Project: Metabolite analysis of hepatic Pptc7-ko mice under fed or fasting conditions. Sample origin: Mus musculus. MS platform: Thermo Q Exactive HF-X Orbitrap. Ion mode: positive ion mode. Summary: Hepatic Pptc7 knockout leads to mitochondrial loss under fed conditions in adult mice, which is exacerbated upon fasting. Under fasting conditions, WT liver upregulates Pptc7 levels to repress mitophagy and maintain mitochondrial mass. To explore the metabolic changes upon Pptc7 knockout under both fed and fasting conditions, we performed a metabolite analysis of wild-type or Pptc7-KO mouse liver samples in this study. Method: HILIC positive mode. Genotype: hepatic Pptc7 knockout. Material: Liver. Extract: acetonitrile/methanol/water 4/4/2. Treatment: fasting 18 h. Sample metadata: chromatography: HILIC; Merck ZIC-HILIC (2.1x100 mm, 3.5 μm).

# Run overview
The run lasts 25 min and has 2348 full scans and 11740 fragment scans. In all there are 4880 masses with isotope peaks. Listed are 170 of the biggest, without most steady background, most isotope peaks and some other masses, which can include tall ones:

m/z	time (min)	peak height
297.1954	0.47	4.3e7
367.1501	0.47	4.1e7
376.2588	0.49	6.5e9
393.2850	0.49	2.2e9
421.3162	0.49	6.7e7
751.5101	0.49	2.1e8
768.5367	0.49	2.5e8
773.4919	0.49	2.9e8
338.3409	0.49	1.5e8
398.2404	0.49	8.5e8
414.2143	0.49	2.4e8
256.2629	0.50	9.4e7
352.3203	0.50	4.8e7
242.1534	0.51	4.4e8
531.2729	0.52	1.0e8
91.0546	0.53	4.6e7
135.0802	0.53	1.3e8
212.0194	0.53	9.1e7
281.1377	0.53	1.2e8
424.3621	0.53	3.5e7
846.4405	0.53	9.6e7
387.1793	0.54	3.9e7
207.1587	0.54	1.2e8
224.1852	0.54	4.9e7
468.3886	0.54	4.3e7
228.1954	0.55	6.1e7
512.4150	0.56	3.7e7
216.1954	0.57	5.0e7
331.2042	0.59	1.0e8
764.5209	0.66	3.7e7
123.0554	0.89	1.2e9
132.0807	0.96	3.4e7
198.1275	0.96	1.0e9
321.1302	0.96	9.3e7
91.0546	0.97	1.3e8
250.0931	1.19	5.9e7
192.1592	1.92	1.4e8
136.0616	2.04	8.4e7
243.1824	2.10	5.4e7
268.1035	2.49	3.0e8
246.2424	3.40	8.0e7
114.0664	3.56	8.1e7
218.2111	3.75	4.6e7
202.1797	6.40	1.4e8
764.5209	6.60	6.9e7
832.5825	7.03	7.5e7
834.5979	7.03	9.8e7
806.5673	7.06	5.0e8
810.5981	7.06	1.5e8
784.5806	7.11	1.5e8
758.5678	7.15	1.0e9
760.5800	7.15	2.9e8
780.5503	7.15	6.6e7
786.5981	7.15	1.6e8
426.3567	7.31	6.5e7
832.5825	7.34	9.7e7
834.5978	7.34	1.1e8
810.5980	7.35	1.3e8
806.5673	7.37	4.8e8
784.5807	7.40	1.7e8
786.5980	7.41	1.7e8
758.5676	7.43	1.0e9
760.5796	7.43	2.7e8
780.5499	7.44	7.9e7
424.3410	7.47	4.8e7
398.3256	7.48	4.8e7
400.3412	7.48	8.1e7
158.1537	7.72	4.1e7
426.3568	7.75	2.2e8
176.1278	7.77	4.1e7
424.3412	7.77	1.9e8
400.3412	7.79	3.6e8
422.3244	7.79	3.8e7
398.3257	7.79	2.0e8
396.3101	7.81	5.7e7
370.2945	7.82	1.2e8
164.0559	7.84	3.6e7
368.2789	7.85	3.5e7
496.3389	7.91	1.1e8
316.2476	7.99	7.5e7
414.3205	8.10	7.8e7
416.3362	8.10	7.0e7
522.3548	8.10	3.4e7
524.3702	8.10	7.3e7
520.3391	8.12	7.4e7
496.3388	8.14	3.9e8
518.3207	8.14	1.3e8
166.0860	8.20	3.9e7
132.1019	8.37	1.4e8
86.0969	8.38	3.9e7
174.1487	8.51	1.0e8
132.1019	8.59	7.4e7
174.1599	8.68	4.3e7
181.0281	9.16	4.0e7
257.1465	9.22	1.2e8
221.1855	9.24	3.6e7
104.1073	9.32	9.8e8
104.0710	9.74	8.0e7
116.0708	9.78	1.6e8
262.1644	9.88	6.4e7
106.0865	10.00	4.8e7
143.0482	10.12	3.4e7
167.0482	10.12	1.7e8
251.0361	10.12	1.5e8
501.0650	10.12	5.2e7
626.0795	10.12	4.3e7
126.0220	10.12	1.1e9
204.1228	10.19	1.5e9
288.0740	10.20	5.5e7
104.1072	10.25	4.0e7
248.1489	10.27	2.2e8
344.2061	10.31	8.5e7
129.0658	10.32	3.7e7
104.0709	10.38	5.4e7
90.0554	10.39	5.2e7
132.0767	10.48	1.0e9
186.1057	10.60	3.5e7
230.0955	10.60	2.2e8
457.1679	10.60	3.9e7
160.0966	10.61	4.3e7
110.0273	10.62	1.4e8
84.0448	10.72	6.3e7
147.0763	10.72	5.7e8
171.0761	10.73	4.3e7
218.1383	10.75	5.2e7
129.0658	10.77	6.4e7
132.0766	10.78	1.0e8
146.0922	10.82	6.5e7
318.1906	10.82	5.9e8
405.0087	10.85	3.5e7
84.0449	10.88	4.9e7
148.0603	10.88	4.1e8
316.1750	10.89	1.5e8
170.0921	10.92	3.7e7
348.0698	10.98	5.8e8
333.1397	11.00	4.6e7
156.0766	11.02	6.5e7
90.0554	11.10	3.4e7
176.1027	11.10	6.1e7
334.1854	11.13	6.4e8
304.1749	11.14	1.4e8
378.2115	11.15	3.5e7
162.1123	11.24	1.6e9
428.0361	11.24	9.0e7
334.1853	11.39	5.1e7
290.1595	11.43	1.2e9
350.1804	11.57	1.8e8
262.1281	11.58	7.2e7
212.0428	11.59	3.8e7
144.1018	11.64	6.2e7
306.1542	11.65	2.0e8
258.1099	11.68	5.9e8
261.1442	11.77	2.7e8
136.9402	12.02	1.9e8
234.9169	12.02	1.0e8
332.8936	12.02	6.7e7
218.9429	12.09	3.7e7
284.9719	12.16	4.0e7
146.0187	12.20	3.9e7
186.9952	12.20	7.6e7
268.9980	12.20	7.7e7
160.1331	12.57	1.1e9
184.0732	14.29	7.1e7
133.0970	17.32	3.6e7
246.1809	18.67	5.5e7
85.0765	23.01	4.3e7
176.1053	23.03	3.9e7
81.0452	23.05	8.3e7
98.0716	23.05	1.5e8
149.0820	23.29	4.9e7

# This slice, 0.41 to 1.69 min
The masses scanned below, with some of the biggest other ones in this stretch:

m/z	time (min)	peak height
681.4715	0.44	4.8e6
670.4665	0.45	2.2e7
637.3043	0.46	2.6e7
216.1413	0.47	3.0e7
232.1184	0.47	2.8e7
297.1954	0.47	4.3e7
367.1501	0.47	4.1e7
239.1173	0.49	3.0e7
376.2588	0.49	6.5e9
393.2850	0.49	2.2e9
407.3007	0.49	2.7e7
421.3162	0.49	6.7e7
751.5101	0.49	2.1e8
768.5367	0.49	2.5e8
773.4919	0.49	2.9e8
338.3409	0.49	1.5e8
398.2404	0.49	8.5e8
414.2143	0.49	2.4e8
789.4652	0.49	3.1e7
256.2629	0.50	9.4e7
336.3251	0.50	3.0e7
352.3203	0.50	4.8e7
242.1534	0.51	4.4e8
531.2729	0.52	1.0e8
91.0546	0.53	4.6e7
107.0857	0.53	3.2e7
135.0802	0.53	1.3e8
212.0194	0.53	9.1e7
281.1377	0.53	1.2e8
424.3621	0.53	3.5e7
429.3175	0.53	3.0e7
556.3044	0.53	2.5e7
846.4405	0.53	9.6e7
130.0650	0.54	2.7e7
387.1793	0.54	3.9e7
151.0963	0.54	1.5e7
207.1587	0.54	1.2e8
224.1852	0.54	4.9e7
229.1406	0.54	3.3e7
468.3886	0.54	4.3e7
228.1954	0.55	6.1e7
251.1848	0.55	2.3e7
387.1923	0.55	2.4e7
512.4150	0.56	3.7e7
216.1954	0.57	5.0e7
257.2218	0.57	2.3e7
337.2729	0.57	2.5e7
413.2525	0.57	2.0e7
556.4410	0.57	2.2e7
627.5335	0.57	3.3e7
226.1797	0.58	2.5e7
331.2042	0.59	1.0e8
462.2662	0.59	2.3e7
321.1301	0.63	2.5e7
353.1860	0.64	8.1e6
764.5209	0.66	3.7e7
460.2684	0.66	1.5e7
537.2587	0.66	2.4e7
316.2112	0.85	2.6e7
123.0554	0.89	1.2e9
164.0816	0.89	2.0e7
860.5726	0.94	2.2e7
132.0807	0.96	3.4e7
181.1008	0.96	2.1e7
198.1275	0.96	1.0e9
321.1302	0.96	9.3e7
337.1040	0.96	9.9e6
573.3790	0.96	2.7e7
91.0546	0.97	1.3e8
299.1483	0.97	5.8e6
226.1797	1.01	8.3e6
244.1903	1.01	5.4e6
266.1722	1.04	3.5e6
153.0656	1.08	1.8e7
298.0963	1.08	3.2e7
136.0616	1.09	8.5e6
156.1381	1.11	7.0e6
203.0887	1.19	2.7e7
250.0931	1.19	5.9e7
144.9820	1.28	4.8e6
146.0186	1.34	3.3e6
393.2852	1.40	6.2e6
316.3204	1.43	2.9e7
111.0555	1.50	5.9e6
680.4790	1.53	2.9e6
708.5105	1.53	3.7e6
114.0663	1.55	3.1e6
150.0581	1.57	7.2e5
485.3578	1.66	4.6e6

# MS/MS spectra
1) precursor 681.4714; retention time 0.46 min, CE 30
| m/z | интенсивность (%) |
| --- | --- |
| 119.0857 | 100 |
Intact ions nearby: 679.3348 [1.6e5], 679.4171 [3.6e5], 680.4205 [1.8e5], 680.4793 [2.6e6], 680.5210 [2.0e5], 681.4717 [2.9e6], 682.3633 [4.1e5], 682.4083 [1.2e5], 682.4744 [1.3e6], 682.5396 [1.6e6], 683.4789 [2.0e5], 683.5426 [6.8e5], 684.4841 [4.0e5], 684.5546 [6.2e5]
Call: Low-mass fragments fit 119.0857 C9H11+. Candidate ion formulas, none certain: C42H65O7+ 0.80. If right, neutral C42H64O7, [M+H]+.

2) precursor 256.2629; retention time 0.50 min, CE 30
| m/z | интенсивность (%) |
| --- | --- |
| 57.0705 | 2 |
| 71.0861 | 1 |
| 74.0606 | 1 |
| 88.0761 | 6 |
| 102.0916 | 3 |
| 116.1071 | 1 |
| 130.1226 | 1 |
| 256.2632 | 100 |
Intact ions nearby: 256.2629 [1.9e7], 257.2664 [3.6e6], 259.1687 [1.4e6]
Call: [M+H]+ of Palmitamide (C16H33NO); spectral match. C(CCCCCCCCC)CCCCCC(N)=O Lipid shorthand: FA 16:0 amide. Chain, branch and double-bond positions are not determined. Class: Lipids and lipid-like molecules > Fatty Acyls.
Peak assignments:
  57.0705 C4H9+ (loss of C12H25NO)
  71.0861 C5H11+ (loss of C11H23NO)
  74.0606 C3H8NO+ (loss of C13H26)
  88.0761 C4H10NO+ (loss of C12H24)
  102.0916 C5H12NO+ (loss of C11H22)
  116.1071 C6H14NO+ (loss of C10H20)
  130.1226 C7H16NO+ (loss of C9H18)
  256.2632 C16H34NO+ precursor

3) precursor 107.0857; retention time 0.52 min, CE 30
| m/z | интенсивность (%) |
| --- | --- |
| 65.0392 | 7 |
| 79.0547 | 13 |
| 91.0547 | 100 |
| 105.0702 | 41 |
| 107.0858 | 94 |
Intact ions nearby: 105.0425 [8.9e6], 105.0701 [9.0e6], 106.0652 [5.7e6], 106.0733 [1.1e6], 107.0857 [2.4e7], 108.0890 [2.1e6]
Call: Ion formula C8H11+; adduct and structure open.
Peak assignments:
  65.0392 C5H5+ (loss of C3H6)
  79.0547 C6H7+ (loss of C2H4)
  91.0547 C7H7+ (loss of CH4)
  107.0858 C8H11+ precursor
Ranked candidates for C8H12O [M+H-H2O]+:
  2,5-dimethylcyclohexa-2,4-dien-1-ol, CC1=CC=C(C)C(O)C1 (7%)
  1,5-dimethylcyclohexa-2,4-dien-1-ol, CC1=CC=CC(C)(O)C1 (6%)
  1,4-dimethylcyclohexa-2,4-dien-1-ol, CC1=CCC(C)(O)C=C1 (5%)
  other (82%)

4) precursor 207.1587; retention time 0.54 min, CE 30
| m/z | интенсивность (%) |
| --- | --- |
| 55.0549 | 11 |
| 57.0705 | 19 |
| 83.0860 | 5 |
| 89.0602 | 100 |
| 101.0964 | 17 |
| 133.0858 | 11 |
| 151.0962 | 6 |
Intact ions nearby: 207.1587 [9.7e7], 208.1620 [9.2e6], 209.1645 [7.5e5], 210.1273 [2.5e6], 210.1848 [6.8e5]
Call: Ion formula C10H23O4+; adduct and structure open. Likely class: Organooxygen compounds.
Peak assignments:
  55.0549 C4H7+
  57.0705 C4H9+ (loss of C6H14O4)
  83.0860 C6H11+
  89.0602 C4H9O2+ (loss of C6H14O2)
  101.0964 C6H13O+ (loss of C4H10O3)
  133.0858 C6H13O3+ (loss of C4H10O)
  151.0962 C6H15O4+ (loss of C4H8)

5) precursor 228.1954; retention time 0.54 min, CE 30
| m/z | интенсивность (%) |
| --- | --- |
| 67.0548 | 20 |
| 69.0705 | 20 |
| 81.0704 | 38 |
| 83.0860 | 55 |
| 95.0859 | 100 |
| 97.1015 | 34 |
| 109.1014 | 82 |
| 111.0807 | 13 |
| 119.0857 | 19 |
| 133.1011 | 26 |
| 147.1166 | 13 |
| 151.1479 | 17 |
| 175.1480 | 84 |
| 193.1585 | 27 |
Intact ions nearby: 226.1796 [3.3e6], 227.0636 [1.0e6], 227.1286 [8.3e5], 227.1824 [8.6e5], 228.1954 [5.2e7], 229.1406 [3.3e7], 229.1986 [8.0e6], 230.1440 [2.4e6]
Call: Ion formula C13H26NO2+; adduct and structure open. Likely class: Fatty Acyls.
Peak assignments:
  67.0548 C5H7+ (loss of C8H19NO2)
  69.0705 C5H9+ (loss of C8H17NO2)
  81.0704 C6H9+ (loss of C7H17NO2)
  83.0860 C6H11+ (loss of C7H15NO2)
  95.0859 C7H11+ (loss of C6H15NO2)
  97.1015 C7H13+ (loss of C6H13NO2)
  109.1014 C8H13+ (loss of C5H13NO2)
  111.0807 C7H11O+ (loss of C6H15NO)
  119.0857 C9H11+
  133.1011 C10H13+
  147.1166 C11H15+
  151.1479 C11H19+ (loss of C2H7NO2)
  175.1480 C13H19+ (loss of 2 H2O + NH3)
  193.1585 C13H21O+ (loss of H2O + NH3)

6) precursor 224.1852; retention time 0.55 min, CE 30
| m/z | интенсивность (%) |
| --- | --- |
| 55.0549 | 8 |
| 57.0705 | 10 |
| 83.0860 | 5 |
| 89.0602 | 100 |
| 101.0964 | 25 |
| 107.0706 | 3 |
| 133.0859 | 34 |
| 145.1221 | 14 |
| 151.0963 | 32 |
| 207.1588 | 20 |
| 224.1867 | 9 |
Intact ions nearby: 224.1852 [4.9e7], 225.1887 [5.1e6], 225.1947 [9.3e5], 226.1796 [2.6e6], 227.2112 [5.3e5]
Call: Elutes with scan 4, and together they fit one molecule, C10H22O4, as [M+H]+ there and [M+NH4]+ here. C10H22O4, seen as [M+NH4]+; assigned to Triethylene glycol monobutyl ether, CCCCOCCOCCOCCO. Likely class: Organooxygen compounds.
Peak assignments:
  55.0549 C4H7+
  57.0705 C4H9+ from *CCCC
  83.0860 C6H11+
  89.0602 C4H9O2+ from *CCOCCO
  101.0964 C6H13O+ from *CCOCCCC
  145.1221 C8H17O2+ from *CCOCCOCCCC
  151.0963 C6H15O4+ from *OCCOCCOCCO
  207.1588 C10H23O4+ (loss of NH3)
  224.1867 C10H26NO4+ precursor
Ranked candidates for C10H22O4 [M+NH4]+:
  Triethylene glycol monobutyl ether, CCCCOCCOCCOCCO (99%)
  other (1%)

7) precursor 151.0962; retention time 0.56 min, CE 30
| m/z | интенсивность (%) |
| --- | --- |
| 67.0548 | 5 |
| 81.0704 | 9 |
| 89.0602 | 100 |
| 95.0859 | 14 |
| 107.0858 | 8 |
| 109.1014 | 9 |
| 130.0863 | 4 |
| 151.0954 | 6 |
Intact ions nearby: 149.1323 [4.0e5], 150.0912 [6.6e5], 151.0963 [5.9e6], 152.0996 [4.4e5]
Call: Elutes with scan 6, which has this ion among its fragments, so it may be a piece formed before the scan. Going by this scan only: Ion formula C6H15O4+; adduct and structure open. Likely class: Organooxygen compounds. Possibly formed in the source.
Peak assignments:
  67.0548 C5H7+
  89.0602 C4H9O2+ (loss of C2H6O2)
  151.0954 C6H15O4+ precursor

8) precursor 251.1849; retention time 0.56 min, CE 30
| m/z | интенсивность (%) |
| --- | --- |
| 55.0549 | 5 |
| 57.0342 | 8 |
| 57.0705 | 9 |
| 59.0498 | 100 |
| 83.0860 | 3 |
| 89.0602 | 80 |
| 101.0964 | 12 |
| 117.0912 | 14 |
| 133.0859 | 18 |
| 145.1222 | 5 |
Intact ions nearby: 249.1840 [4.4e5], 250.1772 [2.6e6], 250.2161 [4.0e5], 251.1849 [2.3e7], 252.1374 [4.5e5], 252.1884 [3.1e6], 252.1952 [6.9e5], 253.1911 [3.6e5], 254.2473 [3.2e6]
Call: Likely formula C12H26O5 ([M+H]+, ion C12H27O5+). Likely class: Organooxygen compounds.
Peak assignments:
  55.0549 C4H7+
  57.0342 C3H5O+
  57.0705 C4H9+ (loss of C8H18O5)
  59.0498 C3H7O+ (loss of C9H20O4)
  89.0602 C4H9O2+ (loss of C8H18O3)
  101.0964 C6H13O+ (loss of C6H14O4)
  117.0912 C6H13O2+ (loss of C6H14O3)
  133.0859 C6H13O3+ (loss of C6H14O2)
  145.1222 C8H17O2+ (loss of C4H10O3)
Ranked candidates for C12H26O5 [M+H]+:
  Tetraethyleneglycol monobutyl ether, CCCCOCCOCCOCCOCCO (24%)
  other (76%)

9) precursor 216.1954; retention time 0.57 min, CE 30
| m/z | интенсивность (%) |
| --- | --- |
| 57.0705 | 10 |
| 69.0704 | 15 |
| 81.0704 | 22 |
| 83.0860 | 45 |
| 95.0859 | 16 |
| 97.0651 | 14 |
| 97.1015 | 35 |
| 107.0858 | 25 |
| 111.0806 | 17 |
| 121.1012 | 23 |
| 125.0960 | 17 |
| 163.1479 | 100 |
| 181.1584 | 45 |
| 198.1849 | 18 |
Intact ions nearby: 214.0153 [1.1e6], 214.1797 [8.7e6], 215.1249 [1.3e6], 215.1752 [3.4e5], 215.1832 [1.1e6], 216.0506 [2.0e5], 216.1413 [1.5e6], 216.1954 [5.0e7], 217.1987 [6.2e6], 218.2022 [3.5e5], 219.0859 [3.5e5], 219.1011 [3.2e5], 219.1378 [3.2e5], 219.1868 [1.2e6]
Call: Ion formula C12H26NO2+; adduct and structure open.
Peak assignments:
  57.0705 C4H9+ (loss of C8H17NO2)
  69.0704 C5H9+ (loss of C7H17NO2)
  81.0704 C6H9+
  83.0860 C6H11+ (loss of C6H15NO2)
  95.0859 C7H11+
  97.0651 C6H9O+
  97.1015 C7H13+ (loss of C5H13NO2)
  107.0858 C8H11+
  111.0806 C7H11O+
  121.1012 C9H13+
  163.1479 C12H19+ (loss of 2 H2O + NH3)
  181.1584 C12H21O+ (loss of H2O + NH3)
  198.1849 C12H24NO+ (loss of H2O)

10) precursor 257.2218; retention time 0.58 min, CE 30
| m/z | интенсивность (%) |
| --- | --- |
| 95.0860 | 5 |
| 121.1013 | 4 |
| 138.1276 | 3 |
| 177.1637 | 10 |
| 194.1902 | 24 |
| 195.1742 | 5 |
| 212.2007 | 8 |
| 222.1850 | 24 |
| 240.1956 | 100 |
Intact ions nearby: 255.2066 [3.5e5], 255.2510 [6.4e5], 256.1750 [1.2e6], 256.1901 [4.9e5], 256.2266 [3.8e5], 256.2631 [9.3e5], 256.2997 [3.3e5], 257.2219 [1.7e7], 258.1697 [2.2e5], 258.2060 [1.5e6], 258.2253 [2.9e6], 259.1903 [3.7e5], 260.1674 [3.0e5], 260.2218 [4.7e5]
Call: Likely formula C14H28N2O2 ([M+H]+, ion C14H29N2O2+). Likely class: Fatty Acyls.
Peak assignments:
  95.0860 C7H11+ (loss of C7H18N2O2)
  177.1637 C13H21+
  194.1902 C13H24N+ (loss of CH5NO2)
  195.1742 C13H23O+ (loss of CH6N2O)
  212.2007 C13H26NO+ (loss of CH3NO)
  222.1850 C14H24NO+ (loss of H2O + NH3)
  240.1956 C14H26NO2+ (loss of NH3)
Ranked candidates:
  tetradecanediamide, NC(=O)CCCCCCCCCCCCC(N)=O as [M+H]+ (44%)
  13-cyanotridecanoic acid, N#CCCCCCCCCCCCCC(=O)O as [M+NH4]+ (7%)
  other (49%)

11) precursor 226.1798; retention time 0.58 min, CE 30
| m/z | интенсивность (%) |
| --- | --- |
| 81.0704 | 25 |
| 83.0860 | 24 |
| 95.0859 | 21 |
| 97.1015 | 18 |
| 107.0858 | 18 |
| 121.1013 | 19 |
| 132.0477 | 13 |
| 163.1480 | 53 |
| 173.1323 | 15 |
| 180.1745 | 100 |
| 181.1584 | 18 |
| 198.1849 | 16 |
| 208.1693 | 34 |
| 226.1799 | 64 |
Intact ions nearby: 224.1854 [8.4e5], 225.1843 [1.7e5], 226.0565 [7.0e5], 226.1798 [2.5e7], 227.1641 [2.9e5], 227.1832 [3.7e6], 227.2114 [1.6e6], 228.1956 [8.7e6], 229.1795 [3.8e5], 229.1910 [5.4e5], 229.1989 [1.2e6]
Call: Ion formula C13H24NO2+; adduct and structure open.
Peak assignments:
  81.0704 C6H9+ (loss of C7H15NO2)
  83.0860 C6H11+ (loss of C7H13NO2)
  95.0859 C7H11+ (loss of C6H13NO2)
  97.1015 C7H13+ (loss of C6H11NO2)
  107.0858 C8H11+ (loss of C5H13NO2)
  121.1013 C9H13+ (loss of C4H11NO2)
  163.1480 C12H19+ (loss of CH5NO2)
  173.1323 C13H17+ (loss of 2 H2O + NH3)
  180.1745 C12H22N+ (loss of CH2O2)
  181.1584 C12H21O+ (loss of CH3NO)
  198.1849 C12H24NO+ (loss of CO)
  208.1693 C13H22NO+ (loss of H2O)
  226.1799 C13H24NO2+ precursor

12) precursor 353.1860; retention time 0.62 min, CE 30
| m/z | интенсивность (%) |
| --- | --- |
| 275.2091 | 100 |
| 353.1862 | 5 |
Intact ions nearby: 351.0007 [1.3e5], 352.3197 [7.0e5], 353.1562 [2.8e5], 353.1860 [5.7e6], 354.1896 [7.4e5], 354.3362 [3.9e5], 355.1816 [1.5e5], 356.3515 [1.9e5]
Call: Ion formula C16H30N2NaO3S+; adduct and structure open. Likely class: Carboxylic acids and derivatives. Another ion of the same compound would help confirm this.
Peak assignments:
  275.2091 C15H28N2NaO+ (loss of CH2O2S)
  353.1862 C16H30N2NaO3S+ precursor

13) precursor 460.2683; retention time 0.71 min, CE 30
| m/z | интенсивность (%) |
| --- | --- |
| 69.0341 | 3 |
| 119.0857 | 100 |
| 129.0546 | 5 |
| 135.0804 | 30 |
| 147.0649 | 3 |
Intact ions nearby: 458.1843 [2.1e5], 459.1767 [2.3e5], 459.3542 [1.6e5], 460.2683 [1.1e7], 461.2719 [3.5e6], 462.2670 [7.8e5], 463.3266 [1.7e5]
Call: The ion is best explained as C26H38NO6+.
Peak assignments:
  119.0857 C9H11+
  129.0546 C6H9O3+
  135.0804 C9H11O+

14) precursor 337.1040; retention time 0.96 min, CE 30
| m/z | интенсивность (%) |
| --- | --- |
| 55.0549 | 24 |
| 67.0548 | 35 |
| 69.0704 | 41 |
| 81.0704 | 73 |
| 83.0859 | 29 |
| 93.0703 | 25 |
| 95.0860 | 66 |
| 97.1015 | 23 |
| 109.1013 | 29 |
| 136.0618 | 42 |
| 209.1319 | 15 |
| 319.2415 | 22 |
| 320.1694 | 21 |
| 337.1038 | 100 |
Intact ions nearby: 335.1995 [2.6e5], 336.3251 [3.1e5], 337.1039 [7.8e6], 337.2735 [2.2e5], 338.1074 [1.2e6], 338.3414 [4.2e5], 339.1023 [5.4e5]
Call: Likely formula C15H22O6 ([M+K]+, ion C15H22KO6+). Another ion of the same compound would help confirm this.
Peak assignments:
  55.0549 C4H7+
  67.0548 C5H7+
  69.0704 C5H9+
  81.0704 C6H9+
  83.0859 C6H11+
  93.0703 C7H9+
  95.0860 C7H11+
  97.1015 C7H13+
  109.1013 C8H13+
  337.1038 C15H22KO6+ precursor

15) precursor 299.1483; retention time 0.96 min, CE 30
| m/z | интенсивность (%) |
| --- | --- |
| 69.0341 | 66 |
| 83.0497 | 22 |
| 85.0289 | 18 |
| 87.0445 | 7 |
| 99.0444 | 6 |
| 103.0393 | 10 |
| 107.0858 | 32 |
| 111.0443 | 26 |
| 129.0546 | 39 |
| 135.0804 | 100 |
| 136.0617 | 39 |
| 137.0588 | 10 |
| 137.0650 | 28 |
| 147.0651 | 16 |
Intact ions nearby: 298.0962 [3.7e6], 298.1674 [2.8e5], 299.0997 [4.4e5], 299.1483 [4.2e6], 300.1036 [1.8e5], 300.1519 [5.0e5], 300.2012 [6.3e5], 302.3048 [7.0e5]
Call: Comes out with scan 14, and the two masses fit one molecule, C15H22O6, as [M+K]+ there and [M+H]+ here. So this ion is probably C15H23O6+.
Peak assignments:
  69.0341 C4H5O+
  83.0497 C5H7O+
  85.0289 C4H5O2+
  87.0445 C4H7O2+
  99.0444 C5H7O2+
  103.0393 C4H7O3+ (loss of C11H16O3)
  107.0858 C8H11+ (loss of C7H12O6)
  111.0443 C6H7O2+ (loss of C9H16O4)
  129.0546 C6H9O3+ (loss of C9H14O3)
  135.0804 C9H11O+ (loss of C6H12O5)
  137.0588 C8H9O2+ (loss of C7H14O4)
  147.0651 C6H11O4+ (loss of C9H12O2)
Ranked candidates for C15H22O6 [M+H]+:
  Cc1ccc(C2OCC(O)C(C(O)C(O)CO)O2)cc1C (14%)
  Cc1ccc(C2OC(CO)C(O)C(C(O)CO)O2)cc1C (11%)
  Cc1ccc(C2OCC(O)C(C(O)C(O)CO)O2)c(C)c1 (5%)
  other (70%)

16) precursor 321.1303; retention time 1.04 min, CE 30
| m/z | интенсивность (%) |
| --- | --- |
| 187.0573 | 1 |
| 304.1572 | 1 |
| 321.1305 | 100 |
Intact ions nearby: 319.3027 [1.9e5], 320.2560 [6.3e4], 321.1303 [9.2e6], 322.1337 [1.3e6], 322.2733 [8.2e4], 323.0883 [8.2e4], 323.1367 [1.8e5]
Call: Appears at about the same time as scan 14, and the two masses fit one molecule, C15H22O6, as [M+K]+ there and [M+Na]+ here. The ion is then C15H22NaO6+.
Peak assignments:
  187.0573 C6H12NaO5+ (loss of C9H10O)
  321.1305 C15H22NaO6+ precursor

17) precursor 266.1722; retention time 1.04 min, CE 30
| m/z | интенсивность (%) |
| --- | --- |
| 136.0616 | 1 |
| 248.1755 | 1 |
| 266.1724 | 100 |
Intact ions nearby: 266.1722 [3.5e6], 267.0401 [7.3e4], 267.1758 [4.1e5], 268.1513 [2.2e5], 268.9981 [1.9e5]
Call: Ion formula C13H25NNaO3+; adduct and structure open. Another ion of the same compound would help confirm this.

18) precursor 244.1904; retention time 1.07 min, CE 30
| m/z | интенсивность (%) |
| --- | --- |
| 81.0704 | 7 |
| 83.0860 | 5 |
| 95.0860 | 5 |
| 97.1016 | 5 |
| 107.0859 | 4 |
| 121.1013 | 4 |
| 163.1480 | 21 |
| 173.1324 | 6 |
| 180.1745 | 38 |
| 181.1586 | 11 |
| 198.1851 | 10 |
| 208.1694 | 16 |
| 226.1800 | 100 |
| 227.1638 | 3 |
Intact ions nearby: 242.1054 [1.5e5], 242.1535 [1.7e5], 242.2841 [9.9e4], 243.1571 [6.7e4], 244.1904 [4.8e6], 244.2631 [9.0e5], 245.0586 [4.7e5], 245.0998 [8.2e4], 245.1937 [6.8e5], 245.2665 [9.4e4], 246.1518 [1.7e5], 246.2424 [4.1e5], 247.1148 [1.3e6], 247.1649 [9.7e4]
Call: Likely formula C13H25NO3 ([M+H]+, ion C13H26NO3+). Likely class: Fatty Acyls.
Peak assignments:
  81.0704 C6H9+ (loss of C7H17NO3)
  83.0860 C6H11+ (loss of C7H15NO3)
  95.0860 C7H11+ (loss of C6H15NO3)
  97.1016 C7H13+ (loss of C6H13NO3)
  121.1013 C9H13+
  163.1480 C12H19+
  173.1324 C13H17+
  180.1745 C12H22N+ (loss of CH2O2 + H2O)
  181.1586 C12H21O+ (loss of CH5NO2)
  198.1851 C12H24NO+ (loss of CH2O2)
  208.1694 C13H22NO+ (loss of 2 H2O)
  226.1800 C13H24NO2+ (loss of H2O)
Ranked candidates for C13H25NO3 [M+H]+:
  13-amino-13-oxotridecanoic acid, NC(=O)CCCCCCCCCCCC(=O)O (in silico) (21%)
  other (79%)

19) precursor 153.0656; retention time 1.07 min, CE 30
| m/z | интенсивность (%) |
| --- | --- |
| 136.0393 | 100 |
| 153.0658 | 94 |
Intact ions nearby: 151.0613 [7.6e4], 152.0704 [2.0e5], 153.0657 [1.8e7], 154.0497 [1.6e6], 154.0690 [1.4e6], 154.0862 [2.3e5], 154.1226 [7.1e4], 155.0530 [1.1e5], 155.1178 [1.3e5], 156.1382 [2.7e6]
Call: Likely formula C7H8N2O2 ([M+H]+, ion C7H9N2O2+).
Peak assignments:
  136.0393 C7H6NO2+ (loss of NH3)
  153.0658 C7H9N2O2+ precursor
Ranked candidates for C7H8N2O2 [M+H]+:
  N1-Methyl-4-pyridone-3-carboxamide, Cn1ccc(=O)c(C(N)=O)c1 (38%)
  2,5-dihydroxybenzenecarboximidamide, N=C(N)c1cc(O)ccc1O (3%)
  other (59%)

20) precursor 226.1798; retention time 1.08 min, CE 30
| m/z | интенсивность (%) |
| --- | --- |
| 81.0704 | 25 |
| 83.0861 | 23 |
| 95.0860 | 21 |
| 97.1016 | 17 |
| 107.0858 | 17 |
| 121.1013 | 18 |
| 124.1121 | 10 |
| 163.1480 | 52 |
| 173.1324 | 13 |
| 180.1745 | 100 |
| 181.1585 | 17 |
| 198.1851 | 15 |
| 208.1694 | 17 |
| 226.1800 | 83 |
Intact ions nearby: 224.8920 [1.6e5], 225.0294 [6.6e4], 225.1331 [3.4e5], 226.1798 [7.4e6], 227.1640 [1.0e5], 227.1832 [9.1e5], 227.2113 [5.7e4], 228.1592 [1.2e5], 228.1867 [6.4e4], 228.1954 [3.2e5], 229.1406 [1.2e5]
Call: Appears at about the same time as scan 18, and the two masses fit one molecule, C13H25NO3, as [M+H]+ there and [M+H-H2O]+ here. The ion is then C13H24NO2+.
Peak assignments:
  81.0704 C6H9+ (loss of C7H15NO2)
  83.0861 C6H11+ (loss of C7H13NO2)
  95.0860 C7H11+ (loss of C6H13NO2)
  97.1016 C7H13+ (loss of C6H11NO2)
  107.0858 C8H11+ (loss of C5H13NO2)
  121.1013 C9H13+ (loss of C4H11NO2)
  124.1121 C8H14N+ (loss of C5H10O2)
  163.1480 C12H19+ (loss of CH5NO2)
  173.1324 C13H17+ (loss of 2 H2O + NH3)
  180.1745 C12H22N+ (loss of CH2O2)
  181.1585 C12H21O+ (loss of CH3NO)
  198.1851 C12H24NO+ (loss of CO)
  208.1694 C13H22NO+ (loss of H2O)
  226.1800 C13H24NO2+ precursor

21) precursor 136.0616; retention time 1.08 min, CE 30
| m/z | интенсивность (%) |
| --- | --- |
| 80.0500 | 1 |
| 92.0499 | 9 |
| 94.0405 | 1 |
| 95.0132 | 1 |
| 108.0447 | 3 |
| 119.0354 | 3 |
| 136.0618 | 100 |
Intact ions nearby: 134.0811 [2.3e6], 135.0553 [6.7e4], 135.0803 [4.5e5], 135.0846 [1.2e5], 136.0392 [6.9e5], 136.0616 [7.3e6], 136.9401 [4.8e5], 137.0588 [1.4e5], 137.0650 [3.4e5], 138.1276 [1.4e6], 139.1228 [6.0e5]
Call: Ion formula C5H6N5+; adduct and structure open.

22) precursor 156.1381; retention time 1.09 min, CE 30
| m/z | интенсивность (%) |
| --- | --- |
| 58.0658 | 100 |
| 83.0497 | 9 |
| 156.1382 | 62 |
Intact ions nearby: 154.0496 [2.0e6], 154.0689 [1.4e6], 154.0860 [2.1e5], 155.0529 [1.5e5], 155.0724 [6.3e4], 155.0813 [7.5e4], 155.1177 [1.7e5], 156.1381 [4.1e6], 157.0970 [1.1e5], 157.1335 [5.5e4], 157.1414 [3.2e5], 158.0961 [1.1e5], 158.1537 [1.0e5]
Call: Likely Triacetonamine, CC1(C)CC(=O)CC(C)(C)N1 (C9H17NO, [M+H]+). Likely class: Piperidines.
Peak assignments:
  58.0658 C3H8N+ (loss of C6H10O)
  83.0497 C5H7O+ (loss of C4H11N)
  156.1382 C9H18NO+ precursor
Ranked candidates for C9H17NO [M+H]+:
  Triacetonamine, CC1(C)CC(=O)CC(C)(C)N1 (86%)
  other (14%)

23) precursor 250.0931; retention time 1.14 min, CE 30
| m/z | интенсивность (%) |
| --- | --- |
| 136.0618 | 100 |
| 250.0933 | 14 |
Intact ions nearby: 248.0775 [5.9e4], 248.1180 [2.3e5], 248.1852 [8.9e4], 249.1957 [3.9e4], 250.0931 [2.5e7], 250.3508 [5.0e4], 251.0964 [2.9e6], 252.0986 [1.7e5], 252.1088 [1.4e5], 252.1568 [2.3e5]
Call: Ion formula C10H12N5O3+; adduct and structure open. A better scan would help confirm this.
Peak assignments:
  136.0618 C5H6N5+ (loss of C5H6O3)
  250.0933 C10H12N5O3+ precursor

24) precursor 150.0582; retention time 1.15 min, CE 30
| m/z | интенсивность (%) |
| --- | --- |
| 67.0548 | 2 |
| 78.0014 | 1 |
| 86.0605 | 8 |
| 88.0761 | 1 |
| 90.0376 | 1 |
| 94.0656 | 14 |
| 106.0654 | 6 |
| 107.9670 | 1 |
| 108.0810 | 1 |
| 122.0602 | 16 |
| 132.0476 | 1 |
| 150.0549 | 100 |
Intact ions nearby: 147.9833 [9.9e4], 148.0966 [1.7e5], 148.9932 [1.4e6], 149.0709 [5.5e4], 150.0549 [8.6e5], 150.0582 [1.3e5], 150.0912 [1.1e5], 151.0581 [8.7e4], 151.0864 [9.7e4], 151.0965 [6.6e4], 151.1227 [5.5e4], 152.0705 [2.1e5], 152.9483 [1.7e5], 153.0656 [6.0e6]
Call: Low-mass fragments fit 88.0761 C4H10NO+, 86.0605 C4H8NO+. The spectrum may be mixed.

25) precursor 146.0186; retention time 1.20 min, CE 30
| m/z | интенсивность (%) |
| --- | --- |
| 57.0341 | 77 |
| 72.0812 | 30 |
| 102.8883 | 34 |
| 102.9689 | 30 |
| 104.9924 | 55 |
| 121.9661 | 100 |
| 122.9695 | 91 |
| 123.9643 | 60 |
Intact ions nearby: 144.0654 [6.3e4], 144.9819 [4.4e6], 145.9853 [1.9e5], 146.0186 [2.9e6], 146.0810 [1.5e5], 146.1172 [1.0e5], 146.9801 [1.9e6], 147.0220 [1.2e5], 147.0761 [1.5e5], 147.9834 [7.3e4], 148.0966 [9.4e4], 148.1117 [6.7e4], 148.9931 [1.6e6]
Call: Likely inorganic or metal-containing ion.

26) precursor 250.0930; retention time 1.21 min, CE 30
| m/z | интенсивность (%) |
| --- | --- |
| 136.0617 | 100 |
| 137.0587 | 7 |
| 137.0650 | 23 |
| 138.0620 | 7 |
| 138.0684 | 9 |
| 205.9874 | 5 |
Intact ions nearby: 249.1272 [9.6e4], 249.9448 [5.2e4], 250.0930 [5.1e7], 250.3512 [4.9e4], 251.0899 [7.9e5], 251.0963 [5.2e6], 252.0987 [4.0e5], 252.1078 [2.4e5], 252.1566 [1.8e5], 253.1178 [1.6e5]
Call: Ion formula C10H12N5O3+; adduct and structure open.
Peak assignments:
  136.0617 C5H6N5+ (loss of C5H6O3)

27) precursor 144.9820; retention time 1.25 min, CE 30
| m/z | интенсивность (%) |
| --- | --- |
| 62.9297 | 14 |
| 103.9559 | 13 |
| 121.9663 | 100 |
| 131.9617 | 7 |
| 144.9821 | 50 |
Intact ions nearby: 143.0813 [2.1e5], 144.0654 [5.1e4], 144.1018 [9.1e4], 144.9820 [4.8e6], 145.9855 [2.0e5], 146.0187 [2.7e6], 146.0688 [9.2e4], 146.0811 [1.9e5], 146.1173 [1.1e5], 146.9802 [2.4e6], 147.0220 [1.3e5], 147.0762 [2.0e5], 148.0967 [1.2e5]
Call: Likely inorganic or metal-containing ion.

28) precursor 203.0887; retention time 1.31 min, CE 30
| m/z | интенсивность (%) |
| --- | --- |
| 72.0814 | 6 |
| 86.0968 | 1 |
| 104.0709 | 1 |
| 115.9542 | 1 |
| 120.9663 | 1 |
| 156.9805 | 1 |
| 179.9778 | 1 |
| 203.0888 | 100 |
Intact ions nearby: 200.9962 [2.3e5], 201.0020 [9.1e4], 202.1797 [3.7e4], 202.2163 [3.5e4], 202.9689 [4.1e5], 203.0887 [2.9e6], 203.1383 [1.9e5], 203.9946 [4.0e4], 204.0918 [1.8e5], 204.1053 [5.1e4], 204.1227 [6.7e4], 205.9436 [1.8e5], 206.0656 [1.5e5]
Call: Ion formula C7H16NaO5+; adduct and structure open. Another ion of the same compound would help confirm this.

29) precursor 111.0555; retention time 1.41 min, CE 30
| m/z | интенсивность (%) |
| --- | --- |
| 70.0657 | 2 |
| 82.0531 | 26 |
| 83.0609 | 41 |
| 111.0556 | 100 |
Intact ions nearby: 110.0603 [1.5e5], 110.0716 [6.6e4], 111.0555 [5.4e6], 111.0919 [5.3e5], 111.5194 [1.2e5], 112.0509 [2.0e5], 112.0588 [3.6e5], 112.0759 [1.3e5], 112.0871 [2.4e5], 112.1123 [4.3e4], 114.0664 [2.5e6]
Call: [M+H]+ of C5H6N2O; best candidate, uncertain: Imidazole-4-acetaldehyde, O=CCc1c[nH]cn1. Likely class: Azoles.
Peak assignments:
  83.0609 C4H7N2+ (loss of CO)
  111.0556 C5H7N2O+ precursor
Ranked candidates for C5H6N2O [M+H]+:
  Imidazole-4-acetaldehyde, O=CCc1c[nH]cn1 (59%)
  other (41%)

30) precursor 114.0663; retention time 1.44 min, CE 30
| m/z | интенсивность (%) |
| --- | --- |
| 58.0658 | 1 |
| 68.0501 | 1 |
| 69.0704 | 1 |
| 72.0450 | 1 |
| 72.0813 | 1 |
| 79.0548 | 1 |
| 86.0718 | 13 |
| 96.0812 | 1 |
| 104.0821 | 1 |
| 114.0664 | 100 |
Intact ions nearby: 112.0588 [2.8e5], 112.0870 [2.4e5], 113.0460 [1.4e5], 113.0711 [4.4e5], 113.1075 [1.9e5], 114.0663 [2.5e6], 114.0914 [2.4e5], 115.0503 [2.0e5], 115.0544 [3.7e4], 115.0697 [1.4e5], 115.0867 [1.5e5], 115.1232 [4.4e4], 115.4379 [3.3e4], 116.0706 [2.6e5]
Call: Tentatively Creatinine, CN1CC(=O)NC1=N or a related isomer (C4H7N3O, [M+H]+). Likely class: Carboxylic acids and derivatives.
Peak assignments:
  58.0658 C3H8N+ (loss of CN2O)
  72.0450 C3H6NO+ (loss of CH2N2)
  86.0718 C3H8N3+ (loss of CO)
  114.0664 C4H8N3O+ precursor
Ranked candidates:
  Creatinine, CN1CC(=O)NC1=N as [M+H]+ (27%)
  Creatine, CN(CC(=O)O)C(=N)N as [M+H-H2O]+ (7%)
  other (66%)

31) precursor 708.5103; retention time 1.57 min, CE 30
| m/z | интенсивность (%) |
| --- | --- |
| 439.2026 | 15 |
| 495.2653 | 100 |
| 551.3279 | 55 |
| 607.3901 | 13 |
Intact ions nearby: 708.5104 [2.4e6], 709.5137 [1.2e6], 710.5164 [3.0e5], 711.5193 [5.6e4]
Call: Candidate ion formulas, none certain: C44H71NO4P+ 0.25.

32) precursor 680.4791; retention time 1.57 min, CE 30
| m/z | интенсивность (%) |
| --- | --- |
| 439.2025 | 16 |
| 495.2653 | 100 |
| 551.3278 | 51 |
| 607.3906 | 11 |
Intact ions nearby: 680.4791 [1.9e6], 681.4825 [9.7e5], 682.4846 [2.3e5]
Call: Tentatively Tris(2,4-di-tert-butylphenyl)phosphate, CC(C)(C)c1ccc(OP(=O)(Oc2ccc(C(C)(C)C)cc2C(C)(C)C)Oc2ccc(C(C)(C)C)cc2C(C)(C)C)c(C(C)(C)C)c1 or a related isomer (C42H63O4P, [M+NH4]+). Likely class: Organic phosphoric acids and derivatives.
Peak assignments:
  439.2025 C26H32O4P+
  495.2653 C30H40O4P+ (loss of C12H27N)
  551.3278 C34H48O4P+ (loss of C8H19N)
  607.3906 C38H56O4P+ (loss of C4H11N)
Ranked candidates for C42H63O4P [M+NH4]+:
  Tris(2,4-di-tert-butylphenyl)phosphate, CC(C)(C)c1ccc(OP(=O)(Oc2ccc(C(C)(C)C)cc2C(C)(C)C)Oc2ccc(C(C)(C)C)cc2C(C)(C)C)c(C(C)(C)C)c1 (32%)
  other (68%)

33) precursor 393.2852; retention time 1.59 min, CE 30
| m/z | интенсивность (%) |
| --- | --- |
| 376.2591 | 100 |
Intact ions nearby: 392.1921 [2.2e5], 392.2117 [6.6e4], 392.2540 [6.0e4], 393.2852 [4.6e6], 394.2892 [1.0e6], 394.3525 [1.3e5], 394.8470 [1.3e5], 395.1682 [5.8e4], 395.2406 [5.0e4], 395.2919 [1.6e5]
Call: Ion formula probably C21H37N4O3+. A better scan would help confirm this.
Peak assignments:
  376.2591 C21H34N3O3+ (loss of NH3)
Ranked candidates for C21H33N3O3 [M+NH4]+:
  CC(C)(C)C(=O)Nc1cc(NC(=O)C(C)(C)C)cc(NC(=O)C(C)(C)C)c1 (28%)
  CC(C)(C)C(=O)Nc1ccc(NC(=O)C(C)(C)C)c(NC(=O)C(C)(C)C)c1 (4%)
  CC(C)CC(=O)Nc1cc(NC(=O)C(C)(C)C)cc(NC(=O)C(C)(C)C)c1 (3%)
  other (65%)

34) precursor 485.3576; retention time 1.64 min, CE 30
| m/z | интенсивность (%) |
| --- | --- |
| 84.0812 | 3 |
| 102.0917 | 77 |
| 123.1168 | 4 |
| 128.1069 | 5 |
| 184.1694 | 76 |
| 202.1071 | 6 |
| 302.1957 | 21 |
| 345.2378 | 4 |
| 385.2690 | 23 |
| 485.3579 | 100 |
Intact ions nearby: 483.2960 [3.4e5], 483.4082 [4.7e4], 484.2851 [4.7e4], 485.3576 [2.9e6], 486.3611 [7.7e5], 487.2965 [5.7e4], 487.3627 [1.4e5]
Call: Ion formula C26H49N2O6+; adduct and structure open. Likely class: Piperidines.
Peak assignments:
  102.0917 C5H12NO+
  123.1168 C9H15+
  128.1069 C7H14NO+
  184.1694 C11H22NO+
  202.1071 C9H16NO4+
  302.1957 C15H28NO5+ (loss of C11H21NO)
  345.2378 C17H33N2O5+ (loss of C9H16O)
  385.2690 C20H37N2O5+ (loss of C6H12O)
  485.3579 C26H49N2O6+ precursor

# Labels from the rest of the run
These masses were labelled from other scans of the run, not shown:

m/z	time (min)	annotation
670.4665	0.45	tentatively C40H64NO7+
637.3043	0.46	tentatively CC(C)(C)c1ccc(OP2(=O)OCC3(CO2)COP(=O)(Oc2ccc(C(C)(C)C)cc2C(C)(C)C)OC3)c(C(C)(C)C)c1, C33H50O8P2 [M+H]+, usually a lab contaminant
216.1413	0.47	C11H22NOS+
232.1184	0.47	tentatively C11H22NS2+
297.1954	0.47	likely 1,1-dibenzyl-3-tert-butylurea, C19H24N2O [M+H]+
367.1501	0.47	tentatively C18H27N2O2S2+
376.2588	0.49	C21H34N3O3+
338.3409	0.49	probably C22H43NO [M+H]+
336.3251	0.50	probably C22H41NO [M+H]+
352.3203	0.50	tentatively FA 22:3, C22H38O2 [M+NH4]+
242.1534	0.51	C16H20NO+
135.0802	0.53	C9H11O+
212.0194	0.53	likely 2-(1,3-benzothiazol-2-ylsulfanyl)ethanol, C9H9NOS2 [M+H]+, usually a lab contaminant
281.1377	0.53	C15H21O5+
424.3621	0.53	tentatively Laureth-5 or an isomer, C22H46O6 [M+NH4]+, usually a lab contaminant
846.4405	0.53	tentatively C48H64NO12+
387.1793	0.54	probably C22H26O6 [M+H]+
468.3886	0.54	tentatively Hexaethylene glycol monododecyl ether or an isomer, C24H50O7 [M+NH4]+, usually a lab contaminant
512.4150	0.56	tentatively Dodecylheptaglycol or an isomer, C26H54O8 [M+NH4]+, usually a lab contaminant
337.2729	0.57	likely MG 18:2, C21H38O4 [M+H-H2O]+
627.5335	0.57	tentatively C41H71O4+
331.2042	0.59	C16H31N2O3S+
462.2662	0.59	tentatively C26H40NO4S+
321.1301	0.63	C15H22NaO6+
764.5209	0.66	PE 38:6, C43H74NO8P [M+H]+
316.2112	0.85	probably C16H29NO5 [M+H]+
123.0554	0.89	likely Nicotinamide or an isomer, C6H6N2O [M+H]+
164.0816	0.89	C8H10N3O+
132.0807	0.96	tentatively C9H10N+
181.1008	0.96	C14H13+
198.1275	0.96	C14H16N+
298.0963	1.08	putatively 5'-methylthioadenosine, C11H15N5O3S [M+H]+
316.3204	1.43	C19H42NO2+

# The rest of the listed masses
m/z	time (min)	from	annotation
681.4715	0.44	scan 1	not assigned
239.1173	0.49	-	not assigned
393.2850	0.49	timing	probably [M+NH4]+ of the molecule that gives 376.2588 (C21H33N3O3)
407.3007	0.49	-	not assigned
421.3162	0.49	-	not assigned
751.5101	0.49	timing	probably [2M+H]+ of the molecule that gives 376.2588 (C21H33N3O3)
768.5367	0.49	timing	probably [2M+NH4]+ of the molecule that gives 376.2588 (C21H33N3O3)
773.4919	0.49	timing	probably [2M+Na]+ of the molecule that gives 376.2588 (C21H33N3O3)
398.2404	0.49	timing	probably [M+Na]+ of the molecule that gives 376.2588 (C21H33N3O3)
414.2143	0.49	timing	probably [M+K]+ of the molecule that gives 376.2588 (C21H33N3O3)
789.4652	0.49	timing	probably [2M+K]+ of the molecule that gives 376.2588 (C21H33N3O3)
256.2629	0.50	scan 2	putatively Palmitamide or an isomer, C16H33NO [M+H]+, usually a lab contaminant
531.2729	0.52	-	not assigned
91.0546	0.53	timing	probably an in-source fragment of the molecule that gives 107.0857 (C8H11+)
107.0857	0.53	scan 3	C8H11+
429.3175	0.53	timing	probably [M+Na]+ of the molecule that gives 424.3621 (tentatively Laureth-5 or an isomer), usually a lab contaminant
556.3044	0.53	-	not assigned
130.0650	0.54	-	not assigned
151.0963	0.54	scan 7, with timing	C6H15O4+, probably an in-source fragment of the molecule that gives 224.1852 (Triethylene glycol monobutyl ether), usually a lab contaminant
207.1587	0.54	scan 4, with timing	probably [M+H]+ of the molecule that gives 224.1852 (Triethylene glycol monobutyl ether), usually a lab contaminant
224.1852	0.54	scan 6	Triethylene glycol monobutyl ether, C10H22O4 [M+NH4]+, usually a lab contaminant
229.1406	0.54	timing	probably [M+Na]+ of the molecule that gives 224.1852 (Triethylene glycol monobutyl ether), usually a lab contaminant
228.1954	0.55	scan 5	C13H26NO2+
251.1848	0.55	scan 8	probably C12H26O5 [M+H]+
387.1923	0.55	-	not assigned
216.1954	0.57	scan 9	C12H26NO2+
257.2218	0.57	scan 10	probably C14H28N2O2 [M+H]+
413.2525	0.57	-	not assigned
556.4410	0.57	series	probably a PEG-type polymer or detergent, in a series with steps of C2H4O
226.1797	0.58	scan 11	C13H24NO2+
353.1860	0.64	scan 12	probably C16H30N2NaO3S+
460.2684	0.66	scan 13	C26H38NO6+
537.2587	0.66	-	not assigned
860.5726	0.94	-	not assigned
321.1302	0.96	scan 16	probably C15H22O6 [M+Na]+
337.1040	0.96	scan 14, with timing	probably [M+K]+ of the molecule that gives 321.1302 (C15H22O6)
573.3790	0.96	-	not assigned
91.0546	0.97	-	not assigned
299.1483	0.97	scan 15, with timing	probably [M+H]+ of the molecule that gives 321.1302 (C15H22O6)
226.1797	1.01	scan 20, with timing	probably [M+H-H2O]+ of the molecule that gives 244.1903 (C13H25NO3)
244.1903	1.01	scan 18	probably C13H25NO3 [M+H]+
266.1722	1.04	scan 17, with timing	probably [M+Na]+ of the molecule that gives 244.1903 (C13H25NO3)
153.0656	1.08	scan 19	probably C7H8N2O2 [M+H]+
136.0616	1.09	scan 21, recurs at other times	probably C5H6N5+ (perhaps background, or a peak's tail)
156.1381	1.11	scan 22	likely Triacetonamine, C9H17NO [M+H]+, usually a lab contaminant
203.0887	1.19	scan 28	probably C7H16NaO5+
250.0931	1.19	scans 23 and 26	probably C10H12N5O3+
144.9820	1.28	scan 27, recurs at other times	probably an inorganic or metal-containing ion (perhaps background, or a peak's tail)
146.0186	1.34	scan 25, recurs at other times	probably an inorganic or metal-containing ion (perhaps background, or a peak's tail)
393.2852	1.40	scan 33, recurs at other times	tentatively C21H37N4O3+ (perhaps background, or a peak's tail)
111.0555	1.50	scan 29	tentatively Imidazole-4-acetaldehyde, C5H6N2O [M+H]+
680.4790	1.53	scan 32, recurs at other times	tentatively Tris(2,4-di-tert-butylphenyl)phosphate or an isomer, C42H63O4P [M+NH4]+, usually a lab contaminant (perhaps background, or a peak's tail)
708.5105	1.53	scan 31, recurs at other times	not assigned (perhaps background, or a peak's tail)
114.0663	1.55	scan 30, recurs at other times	tentatively Creatinine or an isomer, C4H7N3O [M+H]+ (perhaps background, or a peak's tail)
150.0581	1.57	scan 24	not assigned
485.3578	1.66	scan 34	C26H49N2O6+

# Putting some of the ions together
- At 0.49 min, 8 masses probably come from one molecule, C21H33N3O3: 376.2588 [M+H]+, 398.2404 [M+Na]+, 393.2850 [M+NH4]+, 414.2143 [M+K]+, 751.5101 [2M+H]+, 773.4919 [2M+Na]+, 768.5367 [2M+NH4]+ and 789.4652 [2M+K]+.
- At 0.53 min, 2 masses probably come from one molecule, tentatively Laureth-5 or an isomer (C22H46O6), usually a lab contaminant: 424.3621 [M+NH4]+ and 429.3175 [M+Na]+.
- At 0.54 min, 4 masses probably come from one molecule, Triethylene glycol monobutyl ether (C10H22O4), usually a lab contaminant: 224.1852 [M+NH4]+, 207.1587 [M+H]+, 229.1406 [M+Na]+ and 151.0963 fragment.
- At 0.96 min, 3 masses probably come from one molecule, C15H22O6: 321.1302 [M+Na]+, 299.1483 [M+H]+ and 337.1040 [M+K]+.
- At 1.01 min, 3 masses probably come from one molecule, C13H25NO3: 244.1903 [M+H]+, 266.1722 [M+Na]+ and 226.1797 [M+H-H2O]+.